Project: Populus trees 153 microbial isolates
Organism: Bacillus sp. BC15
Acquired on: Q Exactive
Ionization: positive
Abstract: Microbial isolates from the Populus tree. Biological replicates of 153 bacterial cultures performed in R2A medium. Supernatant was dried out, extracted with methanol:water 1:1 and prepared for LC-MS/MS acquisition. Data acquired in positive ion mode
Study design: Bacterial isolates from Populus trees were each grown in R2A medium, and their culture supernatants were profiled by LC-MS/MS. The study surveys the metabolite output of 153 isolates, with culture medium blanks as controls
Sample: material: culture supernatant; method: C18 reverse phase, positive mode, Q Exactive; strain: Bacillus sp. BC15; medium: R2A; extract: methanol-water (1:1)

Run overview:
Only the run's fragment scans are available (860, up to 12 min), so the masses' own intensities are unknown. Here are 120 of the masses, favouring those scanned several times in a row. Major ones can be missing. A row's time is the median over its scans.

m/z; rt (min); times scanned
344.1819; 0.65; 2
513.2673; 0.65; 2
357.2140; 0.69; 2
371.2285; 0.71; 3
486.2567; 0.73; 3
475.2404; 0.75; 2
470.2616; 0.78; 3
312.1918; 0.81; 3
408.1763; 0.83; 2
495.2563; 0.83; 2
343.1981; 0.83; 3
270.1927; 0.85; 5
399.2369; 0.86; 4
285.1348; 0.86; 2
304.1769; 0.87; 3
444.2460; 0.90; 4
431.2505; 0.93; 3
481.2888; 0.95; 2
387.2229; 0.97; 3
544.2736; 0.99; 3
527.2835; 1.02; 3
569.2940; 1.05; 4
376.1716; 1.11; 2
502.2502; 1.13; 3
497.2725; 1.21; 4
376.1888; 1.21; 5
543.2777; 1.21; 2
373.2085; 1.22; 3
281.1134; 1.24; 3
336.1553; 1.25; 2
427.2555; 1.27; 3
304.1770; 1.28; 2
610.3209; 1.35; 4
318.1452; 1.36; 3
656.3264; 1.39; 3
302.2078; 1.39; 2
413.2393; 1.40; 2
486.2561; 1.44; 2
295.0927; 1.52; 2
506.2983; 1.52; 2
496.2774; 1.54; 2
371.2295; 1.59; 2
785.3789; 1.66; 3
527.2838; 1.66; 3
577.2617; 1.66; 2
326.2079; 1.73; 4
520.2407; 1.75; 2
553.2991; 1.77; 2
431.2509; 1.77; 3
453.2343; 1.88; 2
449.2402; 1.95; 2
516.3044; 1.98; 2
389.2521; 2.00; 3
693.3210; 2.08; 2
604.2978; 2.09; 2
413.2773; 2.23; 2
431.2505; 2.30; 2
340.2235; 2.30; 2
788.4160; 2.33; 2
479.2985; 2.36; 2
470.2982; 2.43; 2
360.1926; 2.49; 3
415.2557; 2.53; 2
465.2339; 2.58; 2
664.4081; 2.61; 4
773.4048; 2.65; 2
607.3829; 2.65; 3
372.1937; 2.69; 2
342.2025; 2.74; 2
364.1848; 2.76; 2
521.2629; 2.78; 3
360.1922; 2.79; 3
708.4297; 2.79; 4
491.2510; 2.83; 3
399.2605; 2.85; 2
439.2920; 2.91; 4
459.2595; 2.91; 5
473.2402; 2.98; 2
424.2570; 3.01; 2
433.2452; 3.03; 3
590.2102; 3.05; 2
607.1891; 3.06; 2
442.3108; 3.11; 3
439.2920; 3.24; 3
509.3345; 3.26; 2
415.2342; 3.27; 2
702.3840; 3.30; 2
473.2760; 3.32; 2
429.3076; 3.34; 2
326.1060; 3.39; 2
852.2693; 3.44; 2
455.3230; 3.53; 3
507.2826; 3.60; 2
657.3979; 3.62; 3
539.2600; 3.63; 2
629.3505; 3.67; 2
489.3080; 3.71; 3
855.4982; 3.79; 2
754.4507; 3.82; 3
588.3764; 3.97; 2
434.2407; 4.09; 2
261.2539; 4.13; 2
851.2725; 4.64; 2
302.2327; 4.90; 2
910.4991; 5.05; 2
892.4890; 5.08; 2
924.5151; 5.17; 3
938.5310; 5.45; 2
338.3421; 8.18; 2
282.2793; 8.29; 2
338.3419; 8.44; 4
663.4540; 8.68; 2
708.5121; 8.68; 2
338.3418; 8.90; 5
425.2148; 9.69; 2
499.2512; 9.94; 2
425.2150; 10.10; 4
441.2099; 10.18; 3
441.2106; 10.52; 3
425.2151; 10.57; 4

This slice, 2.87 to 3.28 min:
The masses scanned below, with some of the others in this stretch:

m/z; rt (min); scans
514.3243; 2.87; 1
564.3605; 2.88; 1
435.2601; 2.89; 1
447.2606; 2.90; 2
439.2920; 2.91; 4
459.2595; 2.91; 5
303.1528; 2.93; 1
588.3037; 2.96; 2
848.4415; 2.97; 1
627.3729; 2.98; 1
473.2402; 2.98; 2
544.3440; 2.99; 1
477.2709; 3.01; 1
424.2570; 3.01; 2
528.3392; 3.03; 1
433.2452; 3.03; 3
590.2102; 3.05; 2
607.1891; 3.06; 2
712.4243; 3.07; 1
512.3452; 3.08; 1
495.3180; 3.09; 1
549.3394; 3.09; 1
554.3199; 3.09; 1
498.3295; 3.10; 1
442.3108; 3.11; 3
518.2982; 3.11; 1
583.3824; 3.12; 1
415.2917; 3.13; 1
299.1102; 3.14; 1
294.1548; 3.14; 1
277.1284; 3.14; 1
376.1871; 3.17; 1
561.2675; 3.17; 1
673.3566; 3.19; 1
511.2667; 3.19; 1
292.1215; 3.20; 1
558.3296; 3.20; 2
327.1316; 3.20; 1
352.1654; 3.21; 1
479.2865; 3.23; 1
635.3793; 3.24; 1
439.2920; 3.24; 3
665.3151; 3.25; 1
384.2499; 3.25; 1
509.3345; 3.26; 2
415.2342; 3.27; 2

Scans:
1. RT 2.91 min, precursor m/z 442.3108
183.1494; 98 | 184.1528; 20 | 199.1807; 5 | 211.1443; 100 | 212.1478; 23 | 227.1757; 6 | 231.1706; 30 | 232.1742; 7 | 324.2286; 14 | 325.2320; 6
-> Best ion formula, uncertain: C22H41N4O5+. What was isolated is the M+1 isotope of that ion.

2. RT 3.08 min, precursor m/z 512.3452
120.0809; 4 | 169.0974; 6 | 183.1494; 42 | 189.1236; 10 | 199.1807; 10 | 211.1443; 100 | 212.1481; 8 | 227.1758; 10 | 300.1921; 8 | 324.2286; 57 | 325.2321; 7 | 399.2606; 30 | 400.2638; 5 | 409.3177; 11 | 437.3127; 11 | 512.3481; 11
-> Best ion formula, uncertain: C25H46N5O6+. This ion alone may not settle the call.
Peak assignments: 169.0974: C8H13N2O2+ | 183.1494: C10H19N2O+ | 189.1236: C8H17N2O3+ | 199.1807: C11H23N2O+ | 211.1443: C11H19N2O2+ | 227.1758: C12H23N2O2+ | 300.1921: C14H26N3O4+ | 324.2286: C17H30N3O3+ (loss of C8H16N2O3) | 399.2606: C19H35N4O5+ (loss of C6H11NO) | 409.3177: C22H41N4O3+ (loss of C3H5NO3) | 437.3127: C23H41N4O4+ (loss of C2H5NO2) | 512.3481: C25H46N5O6+ (precursor)

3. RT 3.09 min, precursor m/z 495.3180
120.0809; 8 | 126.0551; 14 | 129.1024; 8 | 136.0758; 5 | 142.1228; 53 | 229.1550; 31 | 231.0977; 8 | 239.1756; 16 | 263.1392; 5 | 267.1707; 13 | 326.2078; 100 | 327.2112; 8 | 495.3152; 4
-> C25H43N4O6+; most likely C25H42N4O6 as [M+H]+. No structure assigned. Likely class: Polypeptides.
Peak assignments: 126.0551: C6H8NO2+ | 136.0758: C8H10NO+ | 142.1228: C8H16NO+ | 229.1550: C11H21N2O3+ | 231.0977: C9H15N2O5+ | 239.1756: C13H23N2O2+ | 263.1392: C14H19N2O3+ | 267.1707: C14H23N2O3+ | 326.2078: C16H28N3O4+ (loss of C9H15NO2) | 495.3152: C25H43N4O6+ (precursor)

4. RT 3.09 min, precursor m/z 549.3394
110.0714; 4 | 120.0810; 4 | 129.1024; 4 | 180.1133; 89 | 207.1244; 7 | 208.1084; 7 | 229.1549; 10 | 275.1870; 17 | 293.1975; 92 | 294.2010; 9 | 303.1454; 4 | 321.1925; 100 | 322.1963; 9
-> C27H45N6O6+; most likely C27H44N6O6 as [M+H]+. No structure assigned.
Peak assignments: 110.0714: C5H8N3+ | 180.1133: C9H14N3O+ | 207.1244: C10H15N4O+ | 208.1084: C10H14N3O2+ | 229.1549: C11H21N2O3+ | 275.1870: C15H23N4O+ | 293.1975: C15H25N4O2+ | 303.1454: C15H19N4O3+ | 321.1925: C16H25N4O3+

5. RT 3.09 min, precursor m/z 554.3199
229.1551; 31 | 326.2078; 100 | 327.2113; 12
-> C26H44N5O8+; most likely C26H43N5O8 as [M+H]+. No structure assigned. Likely class: Polypeptides.
Candidates for C26H43N5O8 [M+H]+, with the chance of each: 0.08 CCC(C)C(NC(=O)C1CCCN1C(=O)C1CCCN1C(=O)C(NC(=O)C(N)CC(=O)O)C(C)CC)C(=O)O (in silico) | 0.03 CCC(C)C(NC(=O)C(N)CC(=O)O)C(=O)N1CCCC1C(=O)N1CCCC1C(=O)NC(CC(C)C)C(=O)O (in silico) | 0.89 something else
Peak assignments: 229.1551: C11H21N2O3+ | 326.2078: C16H28N3O4+

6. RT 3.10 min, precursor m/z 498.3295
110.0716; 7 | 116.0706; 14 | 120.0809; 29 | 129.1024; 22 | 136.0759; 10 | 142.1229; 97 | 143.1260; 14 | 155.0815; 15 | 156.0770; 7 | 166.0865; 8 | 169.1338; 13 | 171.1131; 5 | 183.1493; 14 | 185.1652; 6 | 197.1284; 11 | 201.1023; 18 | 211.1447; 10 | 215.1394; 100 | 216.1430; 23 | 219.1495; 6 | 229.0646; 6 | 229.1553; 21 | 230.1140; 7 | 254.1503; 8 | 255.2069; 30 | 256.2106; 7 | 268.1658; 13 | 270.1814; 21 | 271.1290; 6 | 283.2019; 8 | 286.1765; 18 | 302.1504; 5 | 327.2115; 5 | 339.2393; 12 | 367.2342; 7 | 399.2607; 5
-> C24H44N5O6+; most likely C24H43N5O6 as [M+H]+. No structure assigned. Likely class: Polypeptides. A better scan would help confirm this.
Peak assignments: 110.0716: C5H8N3+ | 116.0706: C5H10NO2+ | 136.0759: C8H10NO+ | 142.1229: C8H16NO+ | 155.0815: C7H11N2O2+ | 156.0770: C6H10N3O2+ | 166.0865: C9H12NO2+ | 169.1338: C9H17N2O+ | 171.1131: C8H15N2O2+ | 183.1493: C10H19N2O+ | 185.1652: C10H21N2O+ | 197.1284: C10H17N2O2+ | 201.1023: C12H13N2O+ | 211.1447: C11H19N2O2+ | 215.1394: C10H19N2O3+ | 219.1495: C13H19N2O+ | 229.0646: C17H9O+ | 229.1553: C11H21N2O3+ | 230.1140: C9H16N3O4+ | 254.1503: C12H20N3O3+ | 255.2069: C14H27N2O2+ | 268.1658: C13H22N3O3+ | 270.1814: C13H24N3O3+ | 271.1290: C12H19N2O5+ | 283.2019: C15H27N2O3+ | 286.1765: C13H24N3O4+ | 339.2393: C17H31N4O3+ (loss of C7H13NO3) | 367.2342: C18H31N4O4+ (loss of C6H13NO2) | 399.2607: C19H35N4O5+ (loss of C5H9NO)

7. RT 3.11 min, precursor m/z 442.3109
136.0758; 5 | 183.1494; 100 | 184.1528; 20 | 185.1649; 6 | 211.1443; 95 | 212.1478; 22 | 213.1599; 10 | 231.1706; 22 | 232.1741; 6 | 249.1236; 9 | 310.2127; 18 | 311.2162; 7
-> Best ion formula, uncertain: C22H41N4O5+. What was isolated is the M+1 isotope of that ion.

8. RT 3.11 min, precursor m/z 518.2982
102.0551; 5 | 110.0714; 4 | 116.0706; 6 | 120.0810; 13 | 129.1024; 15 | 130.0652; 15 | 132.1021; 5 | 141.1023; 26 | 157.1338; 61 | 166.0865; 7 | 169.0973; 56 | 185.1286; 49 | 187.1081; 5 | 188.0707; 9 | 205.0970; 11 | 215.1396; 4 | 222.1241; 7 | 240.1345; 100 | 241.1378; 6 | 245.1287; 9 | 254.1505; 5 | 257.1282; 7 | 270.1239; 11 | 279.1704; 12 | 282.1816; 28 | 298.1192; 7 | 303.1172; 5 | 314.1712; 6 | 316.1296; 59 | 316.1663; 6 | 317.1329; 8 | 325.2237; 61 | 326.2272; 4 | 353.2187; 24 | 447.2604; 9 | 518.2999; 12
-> C26H40N5O6+; most likely C26H39N5O6 as [M+H]+. No structure assigned.
Peak assignments: 102.0551: C4H8NO2+ | 110.0714: C5H8N3+ | 116.0706: C5H10NO2+ | 130.0652: C9H8N+ | 132.1021: C6H14NO2+ | 141.1023: C7H13N2O+ | 157.1338: C8H17N2O+ | 166.0865: C9H12NO2+ | 169.0973: C8H13N2O2+ | 185.1286: C9H17N2O2+ | 187.1081: C8H15N2O3+ | 188.0707: C11H10NO2+ | 205.0970: C11H13N2O2+ | 215.1396: C10H19N2O3+ | 222.1241: C11H16N3O2+ | 240.1345: C11H18N3O3+ | 245.1287: C14H17N2O2+ | 254.1505: C12H20N3O3+ | 257.1282: C15H17N2O2+ | 270.1239: C15H16N3O2+ | 279.1704: C15H23N2O3+ | 282.1816: C14H24N3O3+ | 298.1192: C16H16N3O3+ | 314.1712: C14H24N3O5+ | 316.1296: C16H18N3O4+ | 316.1663: C17H22N3O3+ | 325.2237: C16H29N4O3+ (loss of C10H11NO3) | 353.2187: C17H29N4O4+ (loss of C9H11NO2) | 447.2604: C23H35N4O5+ (loss of C3H5NO) | 518.2999: C26H40N5O6+ (precursor)

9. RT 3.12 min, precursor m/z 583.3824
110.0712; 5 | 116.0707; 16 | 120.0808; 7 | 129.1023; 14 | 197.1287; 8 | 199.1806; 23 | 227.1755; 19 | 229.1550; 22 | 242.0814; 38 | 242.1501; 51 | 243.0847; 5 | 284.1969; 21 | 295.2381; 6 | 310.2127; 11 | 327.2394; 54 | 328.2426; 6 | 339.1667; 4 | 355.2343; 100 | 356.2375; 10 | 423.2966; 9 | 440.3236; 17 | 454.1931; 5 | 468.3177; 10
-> C28H51N6O7+; most likely C28H50N6O7 as [M+H]+. No structure assigned.
Candidates for C28H50N6O7 [M+H]+, with the chance of each: 0.37 CC(C)CC(NC(=O)C(N)C(C)C)C(=O)NC(C)C(=O)NC(C)C(=O)NC(CC(C)C)C(=O)N1CCCC1C(=O)O | 0.63 something else
Peak assignments: 110.0712: C5H8N3+ | 116.0707: C5H10NO2+ | 197.1287: C10H17N2O2+ | 199.1806: C11H23N2O+ | 227.1755: C12H23N2O2+ | 229.1550: C11H21N2O3+ | 242.0814: C14H12NO3+ | 242.1501: C11H20N3O3+ | 284.1969: C14H26N3O3+ | 295.2381: C17H31N2O2+ | 310.2127: C16H28N3O3+ | 327.2394: C16H31N4O3+ | 339.1667: C15H23N4O5+ | 355.2343: C17H31N4O4+ | 423.2966: C22H39N4O4+ (loss of C6H12N2O3) | 440.3236: C22H42N5O4+ (loss of C6H9NO3) | 468.3177: C23H42N5O5+ (loss of C5H9NO2)

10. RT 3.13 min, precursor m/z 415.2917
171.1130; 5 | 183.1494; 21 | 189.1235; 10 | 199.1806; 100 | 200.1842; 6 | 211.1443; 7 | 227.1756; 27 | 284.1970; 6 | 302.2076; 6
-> C20H39N4O5+; most likely C20H38N4O5 as [M+H]+. No structure assigned. Likely class: Polypeptides.
Peak assignments: 171.1130: C8H15N2O2+ | 183.1494: C10H19N2O+ | 189.1235: C8H17N2O3+ | 199.1806: C11H23N2O+ | 211.1443: C11H19N2O2+ | 227.1756: C12H23N2O2+ (loss of C8H16N2O3) | 284.1970: C14H26N3O3+ (loss of C6H13NO2) | 302.2076: C14H28N3O4+ (loss of C6H11NO)

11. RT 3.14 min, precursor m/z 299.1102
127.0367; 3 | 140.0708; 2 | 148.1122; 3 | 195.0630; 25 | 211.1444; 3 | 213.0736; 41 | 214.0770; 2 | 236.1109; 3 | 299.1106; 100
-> Tentatively 3R-[3R-(3R-Hydroxybutyryloxy)-butyryloxy)buteric acid, CC(O)CC(=O)OC(C)CC(=O)OC(C)CC(=O)O (C12H20O7, [M+Na]+).
Candidates for C12H20O7 [M+Na]+, with the chance of each: 0.70 3R-[3R-(3R-Hydroxybutyryloxy)-butyryloxy)buteric acid, CC(O)CC(=O)OC(C)CC(=O)OC(C)CC(=O)O | 0.30 something else
Peak assignments: 127.0367: C4H8NaO3+ (loss of C8H12O4) | 195.0630: C8H12NaO4+ (loss of C4H8O3) | 213.0736: C8H14NaO5+ (loss of C4H6O2) | 299.1106: C12H20NaO7+ (precursor)

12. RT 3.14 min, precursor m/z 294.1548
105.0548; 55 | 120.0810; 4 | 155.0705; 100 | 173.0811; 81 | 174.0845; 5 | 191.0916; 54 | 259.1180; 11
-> Comes out with scan 11, and together they fit one molecule, C12H20O7, as [M+Na]+ there and [M+NH4]+ here. The ion is then C12H24NO7+.
Candidates for C12H20O7 [M+NH4]+, with the chance of each: 0.43 3R-[3R-(3R-Hydroxybutyryloxy)-butyryloxy)buteric acid, CC(O)CC(=O)OC(C)CC(=O)OC(C)CC(=O)O | 0.05 2-[3-(4-hydroxybutanoyloxy)butanoyloxy]butanoic acid, CCC(OC(=O)CC(C)OC(=O)CCCO)C(=O)O | 0.52 something else
Peak assignments: 105.0548: C4H9O3+ (loss of C8H15NO4) | 155.0705: C8H11O3+ | 173.0811: C8H13O4+ (loss of C4H11NO3) | 191.0916: C8H15O5+ (loss of C4H9NO2) | 259.1180: C12H19O6+ (loss of H2O + NH3)

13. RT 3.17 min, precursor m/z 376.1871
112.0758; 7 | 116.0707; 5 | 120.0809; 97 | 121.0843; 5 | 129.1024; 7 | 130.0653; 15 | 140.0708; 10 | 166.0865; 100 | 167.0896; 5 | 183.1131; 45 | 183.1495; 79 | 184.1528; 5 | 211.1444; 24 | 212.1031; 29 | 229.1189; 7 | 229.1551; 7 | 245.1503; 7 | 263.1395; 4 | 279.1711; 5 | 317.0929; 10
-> Best ion formula, uncertain: C19H26N3O5+. This ion alone may not settle the call.
Peak assignments: 112.0758: C6H10NO+ | 116.0707: C5H10NO2+ | 130.0653: C9H8N+ | 140.0708: C7H10NO2+ | 166.0865: C9H12NO2+ | 183.1131: C9H15N2O2+ (loss of C10H11NO3) | 183.1495: C10H19N2O+ (loss of C9H7NO4) | 211.1444: C11H19N2O2+ (loss of C8H7NO3) | 212.1031: C9H14N3O3+ (loss of C10H12O2) | 229.1189: C10H17N2O4+ (loss of C9H9NO) | 229.1551: C11H21N2O3+ (loss of C8H5NO2) | 245.1503: C11H21N2O4+ (loss of C8H5NO) | 263.1395: C14H19N2O3+ (loss of C5H7NO2) | 279.1711: C15H23N2O3+ (loss of C4H3NO2)

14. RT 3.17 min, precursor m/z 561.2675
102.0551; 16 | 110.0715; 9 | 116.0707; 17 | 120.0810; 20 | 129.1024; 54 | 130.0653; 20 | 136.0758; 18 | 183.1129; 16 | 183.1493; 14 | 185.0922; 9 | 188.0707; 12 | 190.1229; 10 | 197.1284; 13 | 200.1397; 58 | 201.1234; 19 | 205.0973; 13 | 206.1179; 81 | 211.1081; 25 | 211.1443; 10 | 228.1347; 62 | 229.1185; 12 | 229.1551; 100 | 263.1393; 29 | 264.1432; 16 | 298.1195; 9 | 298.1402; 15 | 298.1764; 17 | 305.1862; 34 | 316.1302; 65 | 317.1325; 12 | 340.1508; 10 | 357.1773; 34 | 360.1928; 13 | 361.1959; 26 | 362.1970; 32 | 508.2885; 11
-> Best ion formula, uncertain: C26H37N6O8+.
Peak assignments: 102.0551: C4H8NO2+ | 110.0715: C5H8N3+ | 116.0707: C5H10NO2+ | 130.0653: C9H8N+ | 136.0758: C8H10NO+ | 183.1129: C9H15N2O2+ | 183.1493: C10H19N2O+ | 185.0922: C8H13N2O3+ | 188.0707: C11H10NO2+ | 190.1229: C12H16NO+ | 197.1284: C10H17N2O2+ | 200.1397: C9H18N3O2+ | 201.1234: C9H17N2O3+ | 205.0973: C11H13N2O2+ | 206.1179: C12H16NO2+ | 211.1081: C10H15N2O3+ | 211.1443: C11H19N2O2+ | 228.1347: C10H18N3O3+ | 229.1185: C10H17N2O4+ | 229.1551: C11H21N2O3+ | 263.1393: C14H19N2O3+ | 298.1195: C16H16N3O3+ | 298.1402: C13H20N3O5+ | 298.1764: C14H24N3O4+ | 305.1862: C17H25N2O3+ | 316.1302: C16H18N3O4+ | 340.1508: C15H22N3O6+ | 357.1773: C15H25N4O6+ | 360.1928: C19H26N3O4+

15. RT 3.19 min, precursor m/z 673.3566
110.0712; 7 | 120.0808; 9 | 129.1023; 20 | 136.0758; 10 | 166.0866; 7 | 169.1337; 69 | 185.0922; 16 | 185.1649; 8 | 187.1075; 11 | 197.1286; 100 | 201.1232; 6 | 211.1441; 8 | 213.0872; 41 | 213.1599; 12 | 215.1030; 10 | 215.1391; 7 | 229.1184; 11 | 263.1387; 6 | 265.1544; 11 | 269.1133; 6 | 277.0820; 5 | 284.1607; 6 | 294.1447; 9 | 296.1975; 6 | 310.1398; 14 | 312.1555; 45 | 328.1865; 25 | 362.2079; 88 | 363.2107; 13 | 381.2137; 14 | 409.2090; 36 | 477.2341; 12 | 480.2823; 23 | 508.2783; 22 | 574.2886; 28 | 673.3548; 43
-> C33H49N6O9+; most likely C33H48N6O9 as [M+H]+. No structure assigned. Likely class: Peptidomimetics.
Candidates for C33H48N6O9 [M+H]+, with the chance of each: 0.10 CC(C)C(N)C(=O)N1CCCC1C(=O)NC(CC(=O)O)C(=O)N1CCCC1C(=O)NC(C(=O)NC(Cc1ccccc1)C(=O)O)C(C)C (in silico) | 0.90 something else
Peak assignments: 110.0712: C5H8N3+ | 136.0758: C8H10NO+ | 166.0866: C9H12NO2+ | 169.1337: C9H17N2O+ | 185.0922: C8H13N2O3+ | 185.1649: C10H21N2O+ | 187.1075: C8H15N2O3+ | 197.1286: C10H17N2O2+ | 201.1232: C9H17N2O3+ | 211.1441: C11H19N2O2+ | 213.0872: C9H13N2O4+ | 213.1599: C11H21N2O2+ | 215.1030: C9H15N2O4+ | 215.1391: C10H19N2O3+ | 229.1184: C10H17N2O4+ | 263.1387: C14H19N2O3+ | 265.1544: C14H21N2O3+ | 269.1133: C12H17N2O5+ | 277.0820: C13H13N2O5+ | 284.1607: C13H22N3O4+ | 294.1447: C14H20N3O4+ | 296.1975: C15H26N3O3+ | 310.1398: C14H20N3O5+ | 312.1555: C14H22N3O5+ | 328.1865: C15H26N3O5+ | 362.2079: C19H28N3O4+ | 409.2090: C19H29N4O6+ | 477.2341: C23H33N4O7+ (loss of C10H16N2O2) | 480.2823: C23H38N5O6+ (loss of C10H11NO3) | 574.2886: C28H40N5O8+ (loss of C5H9NO) | 673.3548: C33H49N6O9+ (precursor)

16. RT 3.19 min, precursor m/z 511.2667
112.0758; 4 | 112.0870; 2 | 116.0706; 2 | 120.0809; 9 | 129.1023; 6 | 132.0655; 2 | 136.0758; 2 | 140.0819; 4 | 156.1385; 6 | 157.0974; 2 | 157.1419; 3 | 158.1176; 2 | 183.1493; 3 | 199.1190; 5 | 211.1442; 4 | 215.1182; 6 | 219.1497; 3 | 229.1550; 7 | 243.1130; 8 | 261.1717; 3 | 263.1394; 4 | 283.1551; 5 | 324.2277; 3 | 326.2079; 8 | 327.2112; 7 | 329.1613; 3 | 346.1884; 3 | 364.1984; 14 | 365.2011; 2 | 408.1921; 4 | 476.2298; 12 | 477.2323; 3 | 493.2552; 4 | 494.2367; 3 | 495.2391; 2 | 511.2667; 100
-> C26H35N6O5+; most likely C26H34N6O5 as [M+H]+. No structure assigned. Likely class: Polypeptides.
Peak assignments: 112.0758: C6H10NO+ | 112.0870: C5H10N3+ | 116.0706: C5H10NO2+ | 132.0655: C5H10NO3+ | 136.0758: C8H10NO+ | 140.0819: C6H10N3O+ | 156.1385: C9H18NO+ | 157.0974: C7H13N2O2+ | 158.1176: C8H16NO2+ | 183.1493: C10H19N2O+ | 199.1190: C8H15N4O2+ | 211.1442: C11H19N2O2+ | 215.1182: C13H15N2O+ | 219.1497: C13H19N2O+ | 229.1550: C11H21N2O3+ | 243.1130: C14H15N2O2+ | 261.1717: C14H21N4O+ | 263.1394: C14H19N2O3+ | 324.2277: C17H30N3O3+ (loss of C9H5N3O2) | 326.2079: C16H28N3O4+ (loss of C10H7N3O) | 329.1613: C17H21N4O3+ (loss of C9H14N2O2) | 346.1884: C17H24N5O3+ (loss of C9H11NO2) | 364.1984: C17H26N5O4+ (loss of C9H9NO) | 408.1921: C23H26N3O4+ (loss of C3H9N3O) | 476.2298: C26H30N5O4+ (loss of H2O + NH3) | 493.2552: C26H33N6O4+ (loss of H2O) | 511.2667: C26H35N6O5+ (precursor)

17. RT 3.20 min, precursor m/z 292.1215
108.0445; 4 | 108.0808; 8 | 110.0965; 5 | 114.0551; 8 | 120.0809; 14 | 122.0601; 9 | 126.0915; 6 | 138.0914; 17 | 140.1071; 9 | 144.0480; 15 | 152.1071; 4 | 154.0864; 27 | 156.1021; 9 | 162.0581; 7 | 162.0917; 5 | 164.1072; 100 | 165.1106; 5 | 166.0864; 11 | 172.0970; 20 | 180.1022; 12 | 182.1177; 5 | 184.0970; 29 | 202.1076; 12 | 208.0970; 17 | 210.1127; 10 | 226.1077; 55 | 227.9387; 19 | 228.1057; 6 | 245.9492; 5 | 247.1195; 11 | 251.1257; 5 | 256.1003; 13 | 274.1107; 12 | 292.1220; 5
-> Best ion formula, uncertain: C12H22NO5S+.
Peak assignments: 108.0445: C6H6NO+ | 108.0808: C7H10N+ (loss of C5H12O5S) | 110.0965: C7H12N+ (loss of C5H10O5S) | 114.0551: C5H8NO2+ (loss of C7H14O3S) | 122.0601: C7H8NO+ | 126.0915: C7H12NO+ (loss of C5H10O4S) | 138.0914: C8H12NO+ (loss of C4H10O4S) | 140.1071: C8H14NO+ (loss of C4H8O4S) | 144.0480: C6H10NOS+ (loss of C6H12O4) | 152.1071: C9H14NO+ (loss of C3H8O4S) | 154.0864: C8H12NO2+ (loss of C4H10O3S) | 156.1021: C8H14NO2+ (loss of C4H8O3S) | 162.0581: C6H12NO2S+ (loss of C6H10O3) | 162.0917: C10H12NO+ | 164.1072: C10H14NO+ | 166.0864: C9H12NO2+ | 172.0970: C8H14NO3+ (loss of C4H8O2S) | 180.1022: C10H14NO2+ | 182.1177: C10H16NO2+ (loss of C2H6O3S) | 184.0970: C9H14NO3+ (loss of C3H8O2S) | 202.1076: C9H16NO4+ (loss of C3H6OS) | 208.0970: C11H14NO3+ | 210.1127: C11H16NO3+ | 226.1077: C11H16NO4+ | 228.1057: C11H18NO2S+ (loss of CH2O2 + H2O) | 256.1003: C12H18NO3S+ (loss of 2 H2O) | 274.1107: C12H20NO4S+ (loss of H2O) | 292.1220: C12H22NO5S+ (precursor)

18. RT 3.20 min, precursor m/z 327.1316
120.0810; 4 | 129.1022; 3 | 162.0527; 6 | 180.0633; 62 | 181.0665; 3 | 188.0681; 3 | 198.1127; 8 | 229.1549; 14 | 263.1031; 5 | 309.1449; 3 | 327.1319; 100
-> C16H20N2NaO4+; most likely C16H20N2O4 as [M+Na]+. No structure assigned.
Peak assignments: 162.0527: C7H9NNaO2+ (loss of C9H11NO2) | 180.0633: C7H11NNaO3+ (loss of C9H9NO) | 188.0681: C9H11NNaO2+ (loss of C7H9NO2) | 198.1127: C10H16NO3+ (loss of C6H4NNaO) | 263.1031: C13H15N2O4+ (loss of C3H5Na) | 327.1319: C16H20N2NaO4+ (precursor)

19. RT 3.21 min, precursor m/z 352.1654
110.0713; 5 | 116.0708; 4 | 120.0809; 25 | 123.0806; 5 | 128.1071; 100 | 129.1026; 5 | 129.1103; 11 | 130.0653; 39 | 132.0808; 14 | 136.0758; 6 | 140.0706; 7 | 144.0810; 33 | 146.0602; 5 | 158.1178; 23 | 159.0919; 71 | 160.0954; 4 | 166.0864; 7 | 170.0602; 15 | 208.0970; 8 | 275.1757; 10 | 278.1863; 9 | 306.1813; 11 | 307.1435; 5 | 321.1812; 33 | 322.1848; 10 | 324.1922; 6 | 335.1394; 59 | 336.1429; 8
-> Formula C20H21N3O3 ([M+H]+), rings plus double bonds: 12. No structure assigned.
Peak assignments: 110.0713: C5H8N3+ | 116.0708: C5H10NO2+ | 123.0806: C8H11O+ | 128.1071: C7H14NO+ | 130.0653: C9H8N+ | 132.0808: C9H10N+ | 136.0758: C8H10NO+ | 140.0706: C7H10NO2+ | 144.0810: C10H10N+ | 146.0602: C9H8NO+ | 158.1178: C8H16NO2+ (loss of C12H6N2O) | 159.0919: C10H11N2+ (loss of C10H11NO3) | 166.0864: C9H12NO2+ (loss of C11H10N2O) | 170.0602: C11H8NO+ (loss of C9H14N2O2) | 208.0970: C11H14NO3+ (loss of C9H8N2) | 307.1435: C19H19N2O2+ (loss of CH3NO) | 335.1394: C20H19N2O3+ (loss of NH3)

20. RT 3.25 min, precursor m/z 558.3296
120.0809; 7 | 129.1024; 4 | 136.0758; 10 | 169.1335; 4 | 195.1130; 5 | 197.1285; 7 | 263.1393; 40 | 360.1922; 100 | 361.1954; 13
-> [M+H]+ of C29H43N5O6; a weak lead is CC(C)C(N)C(=O)NC(C(=O)N1CCCC1C(=O)N1CCCC1C(=O)NC(Cc1ccccc1)C(=O)O)C(C)C or something close to it. Likely class: Polypeptides.
Peak assignments: 136.0758: C8H10NO+ | 169.1335: C9H17N2O+ | 195.1130: C10H15N2O2+ | 197.1285: C10H17N2O2+ | 263.1393: C14H19N2O3+ | 360.1922: C19H26N3O4+ (loss of C10H18N2O2)

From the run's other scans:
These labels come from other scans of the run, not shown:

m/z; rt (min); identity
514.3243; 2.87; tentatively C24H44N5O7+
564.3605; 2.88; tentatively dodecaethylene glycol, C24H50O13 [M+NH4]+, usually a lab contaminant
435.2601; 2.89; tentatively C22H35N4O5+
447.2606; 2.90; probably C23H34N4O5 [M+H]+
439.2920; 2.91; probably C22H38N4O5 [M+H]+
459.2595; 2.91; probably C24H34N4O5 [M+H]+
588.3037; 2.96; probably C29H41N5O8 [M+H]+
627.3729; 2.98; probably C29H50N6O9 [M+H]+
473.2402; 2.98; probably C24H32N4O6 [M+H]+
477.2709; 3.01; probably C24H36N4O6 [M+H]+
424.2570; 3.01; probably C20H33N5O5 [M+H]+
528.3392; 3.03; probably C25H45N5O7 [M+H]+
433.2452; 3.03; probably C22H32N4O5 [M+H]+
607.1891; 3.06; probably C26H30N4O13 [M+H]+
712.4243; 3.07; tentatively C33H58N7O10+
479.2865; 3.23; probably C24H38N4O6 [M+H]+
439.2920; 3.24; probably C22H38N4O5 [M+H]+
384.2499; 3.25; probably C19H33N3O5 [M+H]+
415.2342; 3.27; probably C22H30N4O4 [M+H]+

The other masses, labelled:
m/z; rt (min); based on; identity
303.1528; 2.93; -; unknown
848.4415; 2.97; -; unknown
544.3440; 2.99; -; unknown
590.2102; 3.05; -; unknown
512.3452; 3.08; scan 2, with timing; probably [M+NH4]+ of the molecule that gives 495.3180 (C25H42N4O6)
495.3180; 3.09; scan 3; probably C25H42N4O6 [M+H]+
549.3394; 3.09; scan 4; probably C27H44N6O6 [M+H]+
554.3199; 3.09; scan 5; probably C26H43N5O8 [M+H]+
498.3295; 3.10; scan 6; probably C24H43N5O6 [M+H]+
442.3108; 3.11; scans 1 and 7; perhaps an isotope peak of C22H41N4O5+
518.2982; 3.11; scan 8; probably C26H39N5O6 [M+H]+
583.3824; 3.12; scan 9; probably C28H50N6O7 [M+H]+
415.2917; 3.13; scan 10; probably C20H38N4O5 [M+H]+
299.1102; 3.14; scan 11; tentatively 3R-[3R-(3R-Hydroxybutyryloxy)-butyryloxy)buteric acid, C12H20O7 [M+Na]+
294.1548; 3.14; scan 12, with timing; probably [M+NH4]+ of the molecule that gives 299.1102 (C12H20O7)
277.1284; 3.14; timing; probably [M+H]+ of the molecule that gives 299.1102 (C12H20O7)
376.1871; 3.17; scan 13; tentatively C19H26N3O5+
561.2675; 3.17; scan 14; tentatively C26H37N6O8+
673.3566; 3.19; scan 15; probably C33H48N6O9 [M+H]+
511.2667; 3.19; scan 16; probably C26H34N6O5 [M+H]+
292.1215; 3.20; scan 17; tentatively C12H22NO5S+
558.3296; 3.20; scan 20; tentatively CC(C)C(N)C(=O)NC(C(=O)N1CCCC1C(=O)N1CCCC1C(=O)NC(Cc1ccccc1)C(=O)O)C(C)C or an isomer, C29H43N5O6 [M+H]+
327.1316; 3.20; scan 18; probably C16H20N2O4 [M+Na]+
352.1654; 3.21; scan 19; probably C20H21N3O3 [M+H]+
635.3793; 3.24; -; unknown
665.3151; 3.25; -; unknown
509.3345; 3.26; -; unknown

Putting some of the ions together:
- At 3.09 min, 2 masses probably come from one molecule, C25H42N4O6: 495.3180 [M+H]+ and 512.3452 [M+NH4]+.
- At 3.14 min, 3 masses probably come from one molecule, tentatively 3R-[3R-(3R-Hydroxybutyryloxy)-butyryloxy)buteric acid (C12H20O7): 299.1102 [M+Na]+, 277.1284 [M+H]+ and 294.1548 [M+NH4]+.